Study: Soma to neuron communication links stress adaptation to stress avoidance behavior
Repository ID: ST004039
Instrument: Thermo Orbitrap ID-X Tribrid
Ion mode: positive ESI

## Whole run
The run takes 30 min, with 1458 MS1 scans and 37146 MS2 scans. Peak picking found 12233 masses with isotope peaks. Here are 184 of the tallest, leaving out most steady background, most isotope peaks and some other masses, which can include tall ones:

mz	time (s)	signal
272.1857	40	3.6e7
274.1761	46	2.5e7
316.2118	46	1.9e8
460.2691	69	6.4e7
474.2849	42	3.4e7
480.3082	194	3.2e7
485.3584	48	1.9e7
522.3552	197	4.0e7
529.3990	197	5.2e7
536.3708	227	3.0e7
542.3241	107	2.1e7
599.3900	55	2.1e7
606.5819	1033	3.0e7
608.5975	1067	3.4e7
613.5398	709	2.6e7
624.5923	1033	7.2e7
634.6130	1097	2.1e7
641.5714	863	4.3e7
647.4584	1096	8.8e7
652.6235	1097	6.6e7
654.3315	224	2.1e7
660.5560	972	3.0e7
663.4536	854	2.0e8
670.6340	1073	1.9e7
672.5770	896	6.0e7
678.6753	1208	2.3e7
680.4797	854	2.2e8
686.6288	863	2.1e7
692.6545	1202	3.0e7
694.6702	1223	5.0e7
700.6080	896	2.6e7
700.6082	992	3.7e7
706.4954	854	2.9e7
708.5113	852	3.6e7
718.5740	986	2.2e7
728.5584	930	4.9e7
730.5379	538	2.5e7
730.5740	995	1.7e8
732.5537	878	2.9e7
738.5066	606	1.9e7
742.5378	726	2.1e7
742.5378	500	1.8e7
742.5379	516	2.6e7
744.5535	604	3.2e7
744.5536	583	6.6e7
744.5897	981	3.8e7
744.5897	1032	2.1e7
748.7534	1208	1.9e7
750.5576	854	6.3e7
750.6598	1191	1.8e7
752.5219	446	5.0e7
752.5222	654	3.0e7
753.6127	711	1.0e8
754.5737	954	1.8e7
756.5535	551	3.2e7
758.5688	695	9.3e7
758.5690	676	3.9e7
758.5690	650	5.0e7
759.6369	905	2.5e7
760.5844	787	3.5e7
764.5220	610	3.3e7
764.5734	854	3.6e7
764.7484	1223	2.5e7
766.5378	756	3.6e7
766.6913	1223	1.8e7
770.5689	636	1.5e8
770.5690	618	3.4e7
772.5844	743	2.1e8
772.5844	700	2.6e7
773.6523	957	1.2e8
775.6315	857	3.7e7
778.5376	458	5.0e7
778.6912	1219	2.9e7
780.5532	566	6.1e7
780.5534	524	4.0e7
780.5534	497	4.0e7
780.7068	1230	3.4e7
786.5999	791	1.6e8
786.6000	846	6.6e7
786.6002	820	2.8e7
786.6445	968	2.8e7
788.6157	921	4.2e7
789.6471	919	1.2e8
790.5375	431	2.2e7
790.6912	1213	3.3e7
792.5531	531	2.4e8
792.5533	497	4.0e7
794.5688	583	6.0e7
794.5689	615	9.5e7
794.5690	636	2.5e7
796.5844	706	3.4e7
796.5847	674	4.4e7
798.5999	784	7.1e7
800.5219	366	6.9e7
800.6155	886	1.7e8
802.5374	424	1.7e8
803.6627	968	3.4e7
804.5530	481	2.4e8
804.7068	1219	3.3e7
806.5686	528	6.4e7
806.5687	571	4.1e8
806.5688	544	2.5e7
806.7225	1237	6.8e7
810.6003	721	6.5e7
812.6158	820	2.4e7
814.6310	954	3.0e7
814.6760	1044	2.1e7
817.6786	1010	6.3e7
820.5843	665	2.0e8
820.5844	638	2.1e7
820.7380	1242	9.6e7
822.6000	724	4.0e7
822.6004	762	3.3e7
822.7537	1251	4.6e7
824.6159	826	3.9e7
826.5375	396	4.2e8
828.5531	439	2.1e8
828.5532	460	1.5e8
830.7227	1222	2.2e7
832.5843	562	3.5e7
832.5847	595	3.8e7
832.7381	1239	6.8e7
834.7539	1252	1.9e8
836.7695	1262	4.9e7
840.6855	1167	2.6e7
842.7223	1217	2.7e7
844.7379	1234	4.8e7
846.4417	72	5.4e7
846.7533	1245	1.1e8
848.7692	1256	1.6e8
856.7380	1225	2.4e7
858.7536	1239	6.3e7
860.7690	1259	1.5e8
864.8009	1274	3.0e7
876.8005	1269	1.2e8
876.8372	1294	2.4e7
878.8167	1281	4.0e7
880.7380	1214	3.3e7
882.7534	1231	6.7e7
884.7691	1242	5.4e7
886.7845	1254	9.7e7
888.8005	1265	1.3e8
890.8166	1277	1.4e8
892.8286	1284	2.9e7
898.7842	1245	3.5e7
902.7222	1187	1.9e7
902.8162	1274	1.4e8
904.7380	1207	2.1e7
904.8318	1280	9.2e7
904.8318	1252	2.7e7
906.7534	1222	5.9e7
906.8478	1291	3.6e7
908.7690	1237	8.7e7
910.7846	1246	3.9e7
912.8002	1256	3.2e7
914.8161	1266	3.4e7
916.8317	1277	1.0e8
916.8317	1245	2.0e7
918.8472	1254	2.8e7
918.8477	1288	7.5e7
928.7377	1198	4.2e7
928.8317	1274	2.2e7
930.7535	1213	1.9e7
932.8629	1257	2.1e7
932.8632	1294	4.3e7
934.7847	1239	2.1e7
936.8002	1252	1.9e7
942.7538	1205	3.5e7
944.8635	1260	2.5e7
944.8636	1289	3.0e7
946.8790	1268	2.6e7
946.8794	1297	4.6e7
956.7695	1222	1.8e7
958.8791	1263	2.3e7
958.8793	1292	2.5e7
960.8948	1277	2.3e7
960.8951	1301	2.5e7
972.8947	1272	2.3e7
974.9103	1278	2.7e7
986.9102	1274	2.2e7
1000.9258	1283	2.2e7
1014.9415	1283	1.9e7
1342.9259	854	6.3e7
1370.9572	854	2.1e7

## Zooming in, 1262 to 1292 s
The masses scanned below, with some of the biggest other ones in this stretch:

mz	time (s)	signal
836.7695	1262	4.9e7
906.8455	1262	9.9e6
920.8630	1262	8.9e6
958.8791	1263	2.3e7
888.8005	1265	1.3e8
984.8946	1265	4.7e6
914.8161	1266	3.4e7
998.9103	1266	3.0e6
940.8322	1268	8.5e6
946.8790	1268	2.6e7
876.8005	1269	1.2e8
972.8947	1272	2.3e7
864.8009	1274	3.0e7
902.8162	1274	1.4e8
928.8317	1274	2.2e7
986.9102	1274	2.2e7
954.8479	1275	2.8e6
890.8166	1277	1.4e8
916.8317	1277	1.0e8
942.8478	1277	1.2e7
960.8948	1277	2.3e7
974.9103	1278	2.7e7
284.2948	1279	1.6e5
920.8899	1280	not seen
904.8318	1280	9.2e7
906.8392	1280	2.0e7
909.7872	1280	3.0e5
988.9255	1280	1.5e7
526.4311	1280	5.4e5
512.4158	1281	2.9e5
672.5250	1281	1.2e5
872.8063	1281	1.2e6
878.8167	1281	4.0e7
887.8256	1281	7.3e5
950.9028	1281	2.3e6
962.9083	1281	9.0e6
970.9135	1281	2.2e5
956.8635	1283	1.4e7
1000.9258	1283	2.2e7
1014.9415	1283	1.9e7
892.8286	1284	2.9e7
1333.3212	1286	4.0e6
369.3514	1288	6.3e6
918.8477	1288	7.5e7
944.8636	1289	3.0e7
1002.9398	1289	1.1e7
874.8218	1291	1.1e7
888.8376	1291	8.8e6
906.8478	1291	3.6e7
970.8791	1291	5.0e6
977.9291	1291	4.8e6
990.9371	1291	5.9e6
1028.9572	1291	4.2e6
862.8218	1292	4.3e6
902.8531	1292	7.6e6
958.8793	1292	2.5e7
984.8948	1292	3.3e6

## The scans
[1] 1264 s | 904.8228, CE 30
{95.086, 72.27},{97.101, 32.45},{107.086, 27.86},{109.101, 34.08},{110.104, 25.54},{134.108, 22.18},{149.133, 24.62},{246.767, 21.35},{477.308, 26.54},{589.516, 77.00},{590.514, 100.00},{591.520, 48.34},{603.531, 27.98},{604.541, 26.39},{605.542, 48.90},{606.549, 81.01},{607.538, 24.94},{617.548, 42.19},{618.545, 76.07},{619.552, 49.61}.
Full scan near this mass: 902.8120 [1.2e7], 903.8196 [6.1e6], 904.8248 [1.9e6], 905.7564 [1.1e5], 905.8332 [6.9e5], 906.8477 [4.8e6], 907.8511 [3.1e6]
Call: Ion formula probably C57H108NO6+. The selected precursor is its M+2 isotope peak. (p = 0.81)

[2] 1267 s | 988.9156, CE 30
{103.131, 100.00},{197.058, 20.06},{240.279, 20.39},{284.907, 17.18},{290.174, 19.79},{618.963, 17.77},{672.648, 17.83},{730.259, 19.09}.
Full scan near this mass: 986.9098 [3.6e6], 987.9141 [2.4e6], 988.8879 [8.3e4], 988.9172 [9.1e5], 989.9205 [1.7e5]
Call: Ion formula probably C63H120NO6+. The selected precursor is its M+2 isotope peak.

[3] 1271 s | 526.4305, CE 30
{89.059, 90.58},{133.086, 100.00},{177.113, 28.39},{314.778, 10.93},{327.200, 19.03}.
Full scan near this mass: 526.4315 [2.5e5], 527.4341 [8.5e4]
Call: Likely formula C27H56O8 ([M+NH4]+, ion C27H60NO8+). (p = 0.98). Class: Organooxygen compounds.
Annotated peaks:
- 327.200 C14H31O8+
Ranked candidates for C27H56O8 [M+NH4]+:
- CCCCCCCCCCCCCOCCOCCOCCOCCOCCOCCOCCO (0.19)
- CCCCCCCCCCCC(C)OCCOCCOCCOCCOCCOCCOCCO (in silico) (0.10)
- other (0.71)

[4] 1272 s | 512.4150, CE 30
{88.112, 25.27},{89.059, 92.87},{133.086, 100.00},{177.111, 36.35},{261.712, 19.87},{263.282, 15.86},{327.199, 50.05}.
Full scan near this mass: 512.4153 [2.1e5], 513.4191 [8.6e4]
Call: The ion is C26H58NO8+. (p = 0.99).
Annotated peaks:
- 177.111 C8H17O4+
- 133.086 C6H13O3+
- 89.059 C4H9O2+

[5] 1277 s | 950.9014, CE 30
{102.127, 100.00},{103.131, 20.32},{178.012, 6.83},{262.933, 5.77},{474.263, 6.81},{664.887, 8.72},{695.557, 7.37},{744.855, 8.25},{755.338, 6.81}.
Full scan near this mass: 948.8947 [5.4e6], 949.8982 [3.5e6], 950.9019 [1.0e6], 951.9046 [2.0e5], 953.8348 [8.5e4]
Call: Ion formula probably C60H118NO6+. The selected precursor is its M+2 isotope peak. (p = 0.85)

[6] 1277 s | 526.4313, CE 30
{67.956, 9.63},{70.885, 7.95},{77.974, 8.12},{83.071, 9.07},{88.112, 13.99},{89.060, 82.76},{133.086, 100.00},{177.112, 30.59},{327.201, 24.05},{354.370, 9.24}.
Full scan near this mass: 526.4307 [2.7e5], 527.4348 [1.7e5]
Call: Likely formula C27H56O8 ([M+NH4]+, ion C27H60NO8+). (p = 0.96). Class: Organooxygen compounds.
Annotated peaks:
- 327.201 C14H31O8+
Ranked candidates for C27H56O8 [M+NH4]+:
- CCCCCCCCCCCCCOCCOCCOCCOCCOCCOCCOCCO (0.19)
- CCCCCCCCCCCC(C)OCCOCCOCCOCCOCCOCCOCCO (in silico) (0.10)
- other (0.71)

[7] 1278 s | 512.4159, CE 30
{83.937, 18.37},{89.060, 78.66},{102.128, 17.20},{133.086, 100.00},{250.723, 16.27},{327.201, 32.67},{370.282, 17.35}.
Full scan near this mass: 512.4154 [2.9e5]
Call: Likely formula C26H54O8 ([M+NH4]+, ion C26H58NO8+). (p = 0.92). Class: Organooxygen compounds.
Annotated peaks:
- 327.201 C14H31O8+
- 133.086 C6H13O3+
- 89.060 C4H9O2+

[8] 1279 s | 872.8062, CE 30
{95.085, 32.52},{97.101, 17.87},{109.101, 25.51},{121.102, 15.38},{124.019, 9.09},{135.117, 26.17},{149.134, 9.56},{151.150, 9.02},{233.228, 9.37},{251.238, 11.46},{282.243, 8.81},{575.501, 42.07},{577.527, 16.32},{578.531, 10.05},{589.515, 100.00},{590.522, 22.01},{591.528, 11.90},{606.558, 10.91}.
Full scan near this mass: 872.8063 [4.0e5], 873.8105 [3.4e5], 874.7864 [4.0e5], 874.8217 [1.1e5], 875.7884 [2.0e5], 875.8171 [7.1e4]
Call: Ion formula probably C56H106NO5+.

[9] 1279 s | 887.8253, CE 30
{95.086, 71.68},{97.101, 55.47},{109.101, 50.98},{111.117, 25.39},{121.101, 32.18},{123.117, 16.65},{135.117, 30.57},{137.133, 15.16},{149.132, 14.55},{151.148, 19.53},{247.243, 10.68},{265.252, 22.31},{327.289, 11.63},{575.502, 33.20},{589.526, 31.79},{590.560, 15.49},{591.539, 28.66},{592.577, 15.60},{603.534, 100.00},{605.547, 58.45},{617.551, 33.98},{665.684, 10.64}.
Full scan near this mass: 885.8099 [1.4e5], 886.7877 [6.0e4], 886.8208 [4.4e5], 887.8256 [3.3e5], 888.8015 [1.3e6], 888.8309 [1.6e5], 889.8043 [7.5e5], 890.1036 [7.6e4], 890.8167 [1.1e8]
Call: Ion formula probably C57H108NO5+.

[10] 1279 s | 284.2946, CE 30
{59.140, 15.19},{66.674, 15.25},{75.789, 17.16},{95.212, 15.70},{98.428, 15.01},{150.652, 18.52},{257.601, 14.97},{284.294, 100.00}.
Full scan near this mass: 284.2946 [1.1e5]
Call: The ion is C18H38NO+. A better scan would help confirm this. Much of the strong signal is not assigned to this ion.

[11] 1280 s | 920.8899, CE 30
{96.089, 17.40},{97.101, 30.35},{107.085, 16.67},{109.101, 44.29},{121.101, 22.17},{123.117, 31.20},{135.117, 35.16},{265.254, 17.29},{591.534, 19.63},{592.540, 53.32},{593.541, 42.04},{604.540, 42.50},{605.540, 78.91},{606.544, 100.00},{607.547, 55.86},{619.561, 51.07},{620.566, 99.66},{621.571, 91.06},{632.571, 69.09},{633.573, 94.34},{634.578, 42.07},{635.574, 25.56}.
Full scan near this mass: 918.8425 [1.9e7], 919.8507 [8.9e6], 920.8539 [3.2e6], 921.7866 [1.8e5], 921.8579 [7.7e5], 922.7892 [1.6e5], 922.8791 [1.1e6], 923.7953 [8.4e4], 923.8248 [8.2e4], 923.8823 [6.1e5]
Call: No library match. Formula: undetermined. Fragments with one fitting formula: 121.101 C9H13+, 109.101 C8H13+, 107.085 C8H11+, 97.101 C7H13+.

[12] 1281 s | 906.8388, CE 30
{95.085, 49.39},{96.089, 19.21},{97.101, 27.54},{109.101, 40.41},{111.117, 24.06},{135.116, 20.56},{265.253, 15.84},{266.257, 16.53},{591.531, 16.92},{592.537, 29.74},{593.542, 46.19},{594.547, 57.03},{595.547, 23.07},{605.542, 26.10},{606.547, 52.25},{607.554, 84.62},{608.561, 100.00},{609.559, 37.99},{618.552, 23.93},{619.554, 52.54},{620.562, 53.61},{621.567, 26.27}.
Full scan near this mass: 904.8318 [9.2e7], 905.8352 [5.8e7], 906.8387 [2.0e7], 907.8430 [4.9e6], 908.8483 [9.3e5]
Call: Ion formula probably C57H110NO6+. The selected precursor is its M+2 isotope peak.

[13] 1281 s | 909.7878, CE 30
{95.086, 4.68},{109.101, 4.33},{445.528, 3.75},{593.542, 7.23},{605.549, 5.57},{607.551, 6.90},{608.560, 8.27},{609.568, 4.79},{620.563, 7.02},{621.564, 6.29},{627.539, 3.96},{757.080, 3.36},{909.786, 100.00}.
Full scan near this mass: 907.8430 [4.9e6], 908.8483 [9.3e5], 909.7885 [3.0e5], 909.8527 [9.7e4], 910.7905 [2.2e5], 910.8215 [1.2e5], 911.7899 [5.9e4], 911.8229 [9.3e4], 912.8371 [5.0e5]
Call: Ion formula probably C57H106NaO6+. A better scan would help confirm this.

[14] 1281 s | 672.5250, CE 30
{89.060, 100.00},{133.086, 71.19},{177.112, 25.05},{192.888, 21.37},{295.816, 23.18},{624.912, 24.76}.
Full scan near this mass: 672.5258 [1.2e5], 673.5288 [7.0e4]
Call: Tentatively CCCCCCCCCCCCCCOCCOCCOCCOCCOCCOCCOCCOCCOCCOCCO or a related isomer (C34H70O11, [M+NH4]+). (p = 0.66). Class: Organooxygen compounds.
Annotated peaks:
- 177.112 C8H17O4+
- 133.086 C6H13O3+
- 89.060 C4H9O2+

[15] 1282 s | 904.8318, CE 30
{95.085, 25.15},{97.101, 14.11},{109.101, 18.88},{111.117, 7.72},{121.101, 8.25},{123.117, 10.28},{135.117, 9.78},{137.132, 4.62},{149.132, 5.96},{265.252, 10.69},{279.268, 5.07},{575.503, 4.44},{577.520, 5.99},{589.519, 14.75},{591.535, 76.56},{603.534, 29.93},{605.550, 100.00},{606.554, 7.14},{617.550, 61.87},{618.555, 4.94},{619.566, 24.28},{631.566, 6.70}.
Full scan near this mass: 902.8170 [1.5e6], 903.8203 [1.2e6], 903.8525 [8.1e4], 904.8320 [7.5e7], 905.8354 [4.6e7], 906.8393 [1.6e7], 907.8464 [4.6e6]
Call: Level 3: TG 54:2 | C57H106O6 | [M+NH4]+.
Annotated peaks:
- 631.566 C41H75O4+
- 619.566 C40H75O4+
- 617.550 C40H73O4+
- 605.550 C39H73O4+
- 603.534 C39H71O4+
- 591.535 C38H71O4+
- 589.519 C38H69O4+
- 575.503 C37H67O4+
- 279.268 C19H35O+
- 265.252 C18H33O+
- 149.132 C11H17+
- 137.132 C10H17+
- 135.117 C10H15+
- 123.117 C9H15+
- 121.101 C9H13+
- 111.117 C8H15+
- 109.101 C8H13+
- 97.101 C7H13+
- 95.085 C7H11+

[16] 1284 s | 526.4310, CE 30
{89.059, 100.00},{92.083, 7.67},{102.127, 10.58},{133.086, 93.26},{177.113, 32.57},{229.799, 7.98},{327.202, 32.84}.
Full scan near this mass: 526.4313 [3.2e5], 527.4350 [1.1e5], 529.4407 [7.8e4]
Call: Likely formula C27H56O8 ([M+NH4]+, ion C27H60NO8+). (p = 0.97).
Annotated peaks:
- 327.202 C14H31O8+
Ranked candidates for C27H56O8 [M+NH4]+:
- CCCCCCCCCCCCCOCCOCCOCCOCCOCCOCCOCCO (0.19)
- CCCCCCCCCCCC(C)OCCOCCOCCOCCOCCOCCOCCO (in silico) (0.10)
- other (0.71)

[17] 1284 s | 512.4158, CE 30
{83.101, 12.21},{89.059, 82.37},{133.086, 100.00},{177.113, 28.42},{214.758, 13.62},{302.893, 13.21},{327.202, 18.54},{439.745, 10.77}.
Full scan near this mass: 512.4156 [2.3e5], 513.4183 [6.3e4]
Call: Likely formula C26H54O8 ([M+NH4]+, ion C26H58NO8+). (p = 0.94). Class: Organooxygen compounds.
Annotated peaks:
- 177.113 C8H17O4+
- 133.086 C6H13O3+
- 89.059 C4H9O2+

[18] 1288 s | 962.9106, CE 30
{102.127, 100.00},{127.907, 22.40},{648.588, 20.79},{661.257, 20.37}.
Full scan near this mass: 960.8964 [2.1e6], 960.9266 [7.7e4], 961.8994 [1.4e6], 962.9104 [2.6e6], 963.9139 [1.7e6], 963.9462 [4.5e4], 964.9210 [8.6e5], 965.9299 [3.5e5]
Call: The ion is C61H120NO6+. (p = 0.96) Class: Glycerolipids.

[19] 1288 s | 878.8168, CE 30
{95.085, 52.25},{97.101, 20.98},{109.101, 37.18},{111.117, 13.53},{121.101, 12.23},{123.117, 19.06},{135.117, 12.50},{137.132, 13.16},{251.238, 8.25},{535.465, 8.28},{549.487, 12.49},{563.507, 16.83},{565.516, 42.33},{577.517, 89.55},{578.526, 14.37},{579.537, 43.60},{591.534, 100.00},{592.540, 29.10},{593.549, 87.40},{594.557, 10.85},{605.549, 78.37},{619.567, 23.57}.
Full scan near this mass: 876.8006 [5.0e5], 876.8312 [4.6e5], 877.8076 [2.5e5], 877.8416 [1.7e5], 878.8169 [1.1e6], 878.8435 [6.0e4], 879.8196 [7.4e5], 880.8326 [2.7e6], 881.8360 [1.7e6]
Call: [M+NH4]+ of TG 52:1, C55H104O6 (rule-based lipid annotation).
Annotated peaks:
- 605.549 C39H73O4+
- 593.549 C38H73O4+
- 591.534 C38H71O4+
- 577.517 C37H69O4+
- 565.516 C36H69O4+
- 549.487 C35H65O4+
- 137.132 C10H17+
- 135.117 C10H15+
- 123.117 C9H15+
- 121.101 C9H13+
- 111.117 C8H15+
- 109.101 C8H13+
- 97.101 C7H13+
- 95.085 C7H11+

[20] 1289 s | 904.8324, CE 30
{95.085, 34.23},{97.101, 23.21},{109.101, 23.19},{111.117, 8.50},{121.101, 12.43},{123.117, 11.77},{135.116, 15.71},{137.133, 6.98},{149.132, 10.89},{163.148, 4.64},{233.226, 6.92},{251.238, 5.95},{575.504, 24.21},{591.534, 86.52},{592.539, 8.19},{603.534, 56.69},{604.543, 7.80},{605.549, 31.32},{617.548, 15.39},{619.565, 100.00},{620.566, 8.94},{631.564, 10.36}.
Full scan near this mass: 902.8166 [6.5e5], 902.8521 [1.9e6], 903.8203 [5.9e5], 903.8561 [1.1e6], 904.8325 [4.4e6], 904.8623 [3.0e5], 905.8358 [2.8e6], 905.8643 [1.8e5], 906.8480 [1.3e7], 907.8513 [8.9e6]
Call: Lipid: TG 54:2 (C57H106O6, [M+NH4]+).
Annotated peaks:
- 631.564 C41H75O4+
- 619.565 C40H75O4+
- 617.548 C40H73O4+
- 605.549 C39H73O4+
- 603.534 C39H71O4+
- 591.534 C38H71O4+
- 233.226 C17H29+
- 163.148 C12H19+
- 149.132 C11H17+
- 137.133 C10H17+
- 135.116 C10H15+
- 123.117 C9H15+
- 121.101 C9H13+
- 111.117 C8H15+
- 109.101 C8H13+
- 97.101 C7H13+
- 95.085 C7H11+

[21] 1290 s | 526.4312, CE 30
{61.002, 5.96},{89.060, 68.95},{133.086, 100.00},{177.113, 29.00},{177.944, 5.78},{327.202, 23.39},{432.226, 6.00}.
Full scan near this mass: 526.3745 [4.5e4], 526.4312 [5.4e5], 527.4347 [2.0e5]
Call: Likely formula C27H56O8 ([M+NH4]+, ion C27H60NO8+). (p = 0.97). Class: Organooxygen compounds.
Annotated peaks:
- 327.202 C14H31O8+
Ranked candidates for C27H56O8 [M+NH4]+:
- CCCCCCCCCCCCCOCCOCCOCCOCCOCCOCCOCCO (0.19)
- CCCCCCCCCCCC(C)OCCOCCOCCOCCOCCOCCOCCO (in silico) (0.10)
- other (0.71)

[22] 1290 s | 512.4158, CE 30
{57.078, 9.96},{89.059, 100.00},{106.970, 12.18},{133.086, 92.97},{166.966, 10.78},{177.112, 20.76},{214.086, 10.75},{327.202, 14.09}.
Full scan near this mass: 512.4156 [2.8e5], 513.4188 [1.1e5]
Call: Likely formula C26H54O8 ([M+NH4]+, ion C26H58NO8+). (p = 0.95). Class: Organooxygen compounds.
Annotated peaks:
- 177.112 C8H17O4+
- 133.086 C6H13O3+
- 89.059 C4H9O2+

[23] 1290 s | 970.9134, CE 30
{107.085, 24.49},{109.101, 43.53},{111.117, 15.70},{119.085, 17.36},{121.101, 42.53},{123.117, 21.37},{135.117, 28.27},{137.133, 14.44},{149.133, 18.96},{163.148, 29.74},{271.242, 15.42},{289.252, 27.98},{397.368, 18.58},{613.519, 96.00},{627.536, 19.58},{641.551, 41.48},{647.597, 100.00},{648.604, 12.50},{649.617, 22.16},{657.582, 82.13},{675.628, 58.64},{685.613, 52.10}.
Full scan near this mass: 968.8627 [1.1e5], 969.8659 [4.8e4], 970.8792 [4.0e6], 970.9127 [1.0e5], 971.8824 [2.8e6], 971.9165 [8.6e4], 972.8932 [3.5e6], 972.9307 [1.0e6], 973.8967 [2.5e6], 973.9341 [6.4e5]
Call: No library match. Formula: undetermined. Fragments with one fitting formula: 163.148 C12H19+, 123.117 C9H15+, 121.101 C9H13+, 119.085 C9H11+, 111.117 C8H15+, 109.101 C8H13+, 107.085 C8H11+. The spectrum may be mixed.

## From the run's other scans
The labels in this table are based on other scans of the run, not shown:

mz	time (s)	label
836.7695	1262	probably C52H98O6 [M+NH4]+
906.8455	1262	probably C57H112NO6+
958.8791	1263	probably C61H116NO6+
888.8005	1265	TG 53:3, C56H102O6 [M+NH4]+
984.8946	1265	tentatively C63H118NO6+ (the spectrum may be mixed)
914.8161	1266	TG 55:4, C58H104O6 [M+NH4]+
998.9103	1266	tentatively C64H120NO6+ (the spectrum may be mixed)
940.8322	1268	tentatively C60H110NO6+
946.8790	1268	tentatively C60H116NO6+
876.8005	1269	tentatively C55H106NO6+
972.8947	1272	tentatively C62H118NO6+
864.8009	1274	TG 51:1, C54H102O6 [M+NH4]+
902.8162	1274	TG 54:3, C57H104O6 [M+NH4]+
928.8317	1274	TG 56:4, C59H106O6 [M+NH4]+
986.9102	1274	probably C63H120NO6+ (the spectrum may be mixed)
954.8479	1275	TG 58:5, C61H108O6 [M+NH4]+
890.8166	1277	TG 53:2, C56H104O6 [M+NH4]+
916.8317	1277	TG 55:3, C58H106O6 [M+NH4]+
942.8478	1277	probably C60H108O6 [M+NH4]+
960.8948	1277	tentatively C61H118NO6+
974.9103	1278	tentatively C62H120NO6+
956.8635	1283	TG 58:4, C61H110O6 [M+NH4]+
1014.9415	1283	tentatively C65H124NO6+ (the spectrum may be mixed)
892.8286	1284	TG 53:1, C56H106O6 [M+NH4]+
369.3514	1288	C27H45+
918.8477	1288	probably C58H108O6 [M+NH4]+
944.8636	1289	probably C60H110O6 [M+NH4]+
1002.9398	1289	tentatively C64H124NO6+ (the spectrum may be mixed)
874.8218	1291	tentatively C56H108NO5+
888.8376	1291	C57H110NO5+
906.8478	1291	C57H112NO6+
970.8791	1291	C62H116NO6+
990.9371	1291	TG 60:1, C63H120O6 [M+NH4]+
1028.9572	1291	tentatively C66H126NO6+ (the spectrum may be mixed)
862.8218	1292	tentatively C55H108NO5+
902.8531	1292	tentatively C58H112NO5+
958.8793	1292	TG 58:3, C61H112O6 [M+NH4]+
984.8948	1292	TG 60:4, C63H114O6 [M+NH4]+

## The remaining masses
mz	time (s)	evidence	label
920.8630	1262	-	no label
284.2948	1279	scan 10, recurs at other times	probably C18H38NO+ (the spectrum may be mixed) (perhaps background, or a peak's tail)
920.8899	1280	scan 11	no label
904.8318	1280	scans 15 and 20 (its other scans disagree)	TG 54:2, C57H106O6 [M+NH4]+
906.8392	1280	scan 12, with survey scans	probably an isotope peak of 904.8318
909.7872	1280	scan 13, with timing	probably [M+Na]+ of the molecule that gives 904.8318 (TG 54:2)
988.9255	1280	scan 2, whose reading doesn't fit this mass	no label
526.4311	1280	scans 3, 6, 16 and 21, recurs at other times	probably C27H56O8 [M+NH4]+ (perhaps background, or a peak's tail)
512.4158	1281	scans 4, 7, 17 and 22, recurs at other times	probably C26H54O8 [M+NH4]+ (perhaps background, or a peak's tail)
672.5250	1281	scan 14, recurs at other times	tentatively CCCCCCCCCCCCCCOCCOCCOCCOCCOCCOCCOCCOCCOCCOCCO or an isomer, C34H70O11 [M+NH4]+, usually a lab contaminant (perhaps background, or a peak's tail)
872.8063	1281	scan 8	tentatively C56H106NO5+
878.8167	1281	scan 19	TG 52:1, C55H104O6 [M+NH4]+
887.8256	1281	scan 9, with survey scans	probably an isotope peak of 886.8220
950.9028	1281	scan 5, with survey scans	probably an isotope peak of 948.8921
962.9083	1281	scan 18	C61H120NO6+
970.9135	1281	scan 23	no label
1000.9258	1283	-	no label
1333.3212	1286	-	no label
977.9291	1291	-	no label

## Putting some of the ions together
- At 1280 s, 2 masses probably come from one molecule, TG 54:2 (C57H106O6): 904.8318 [M+NH4]+ and 909.7872 [M+Na]+.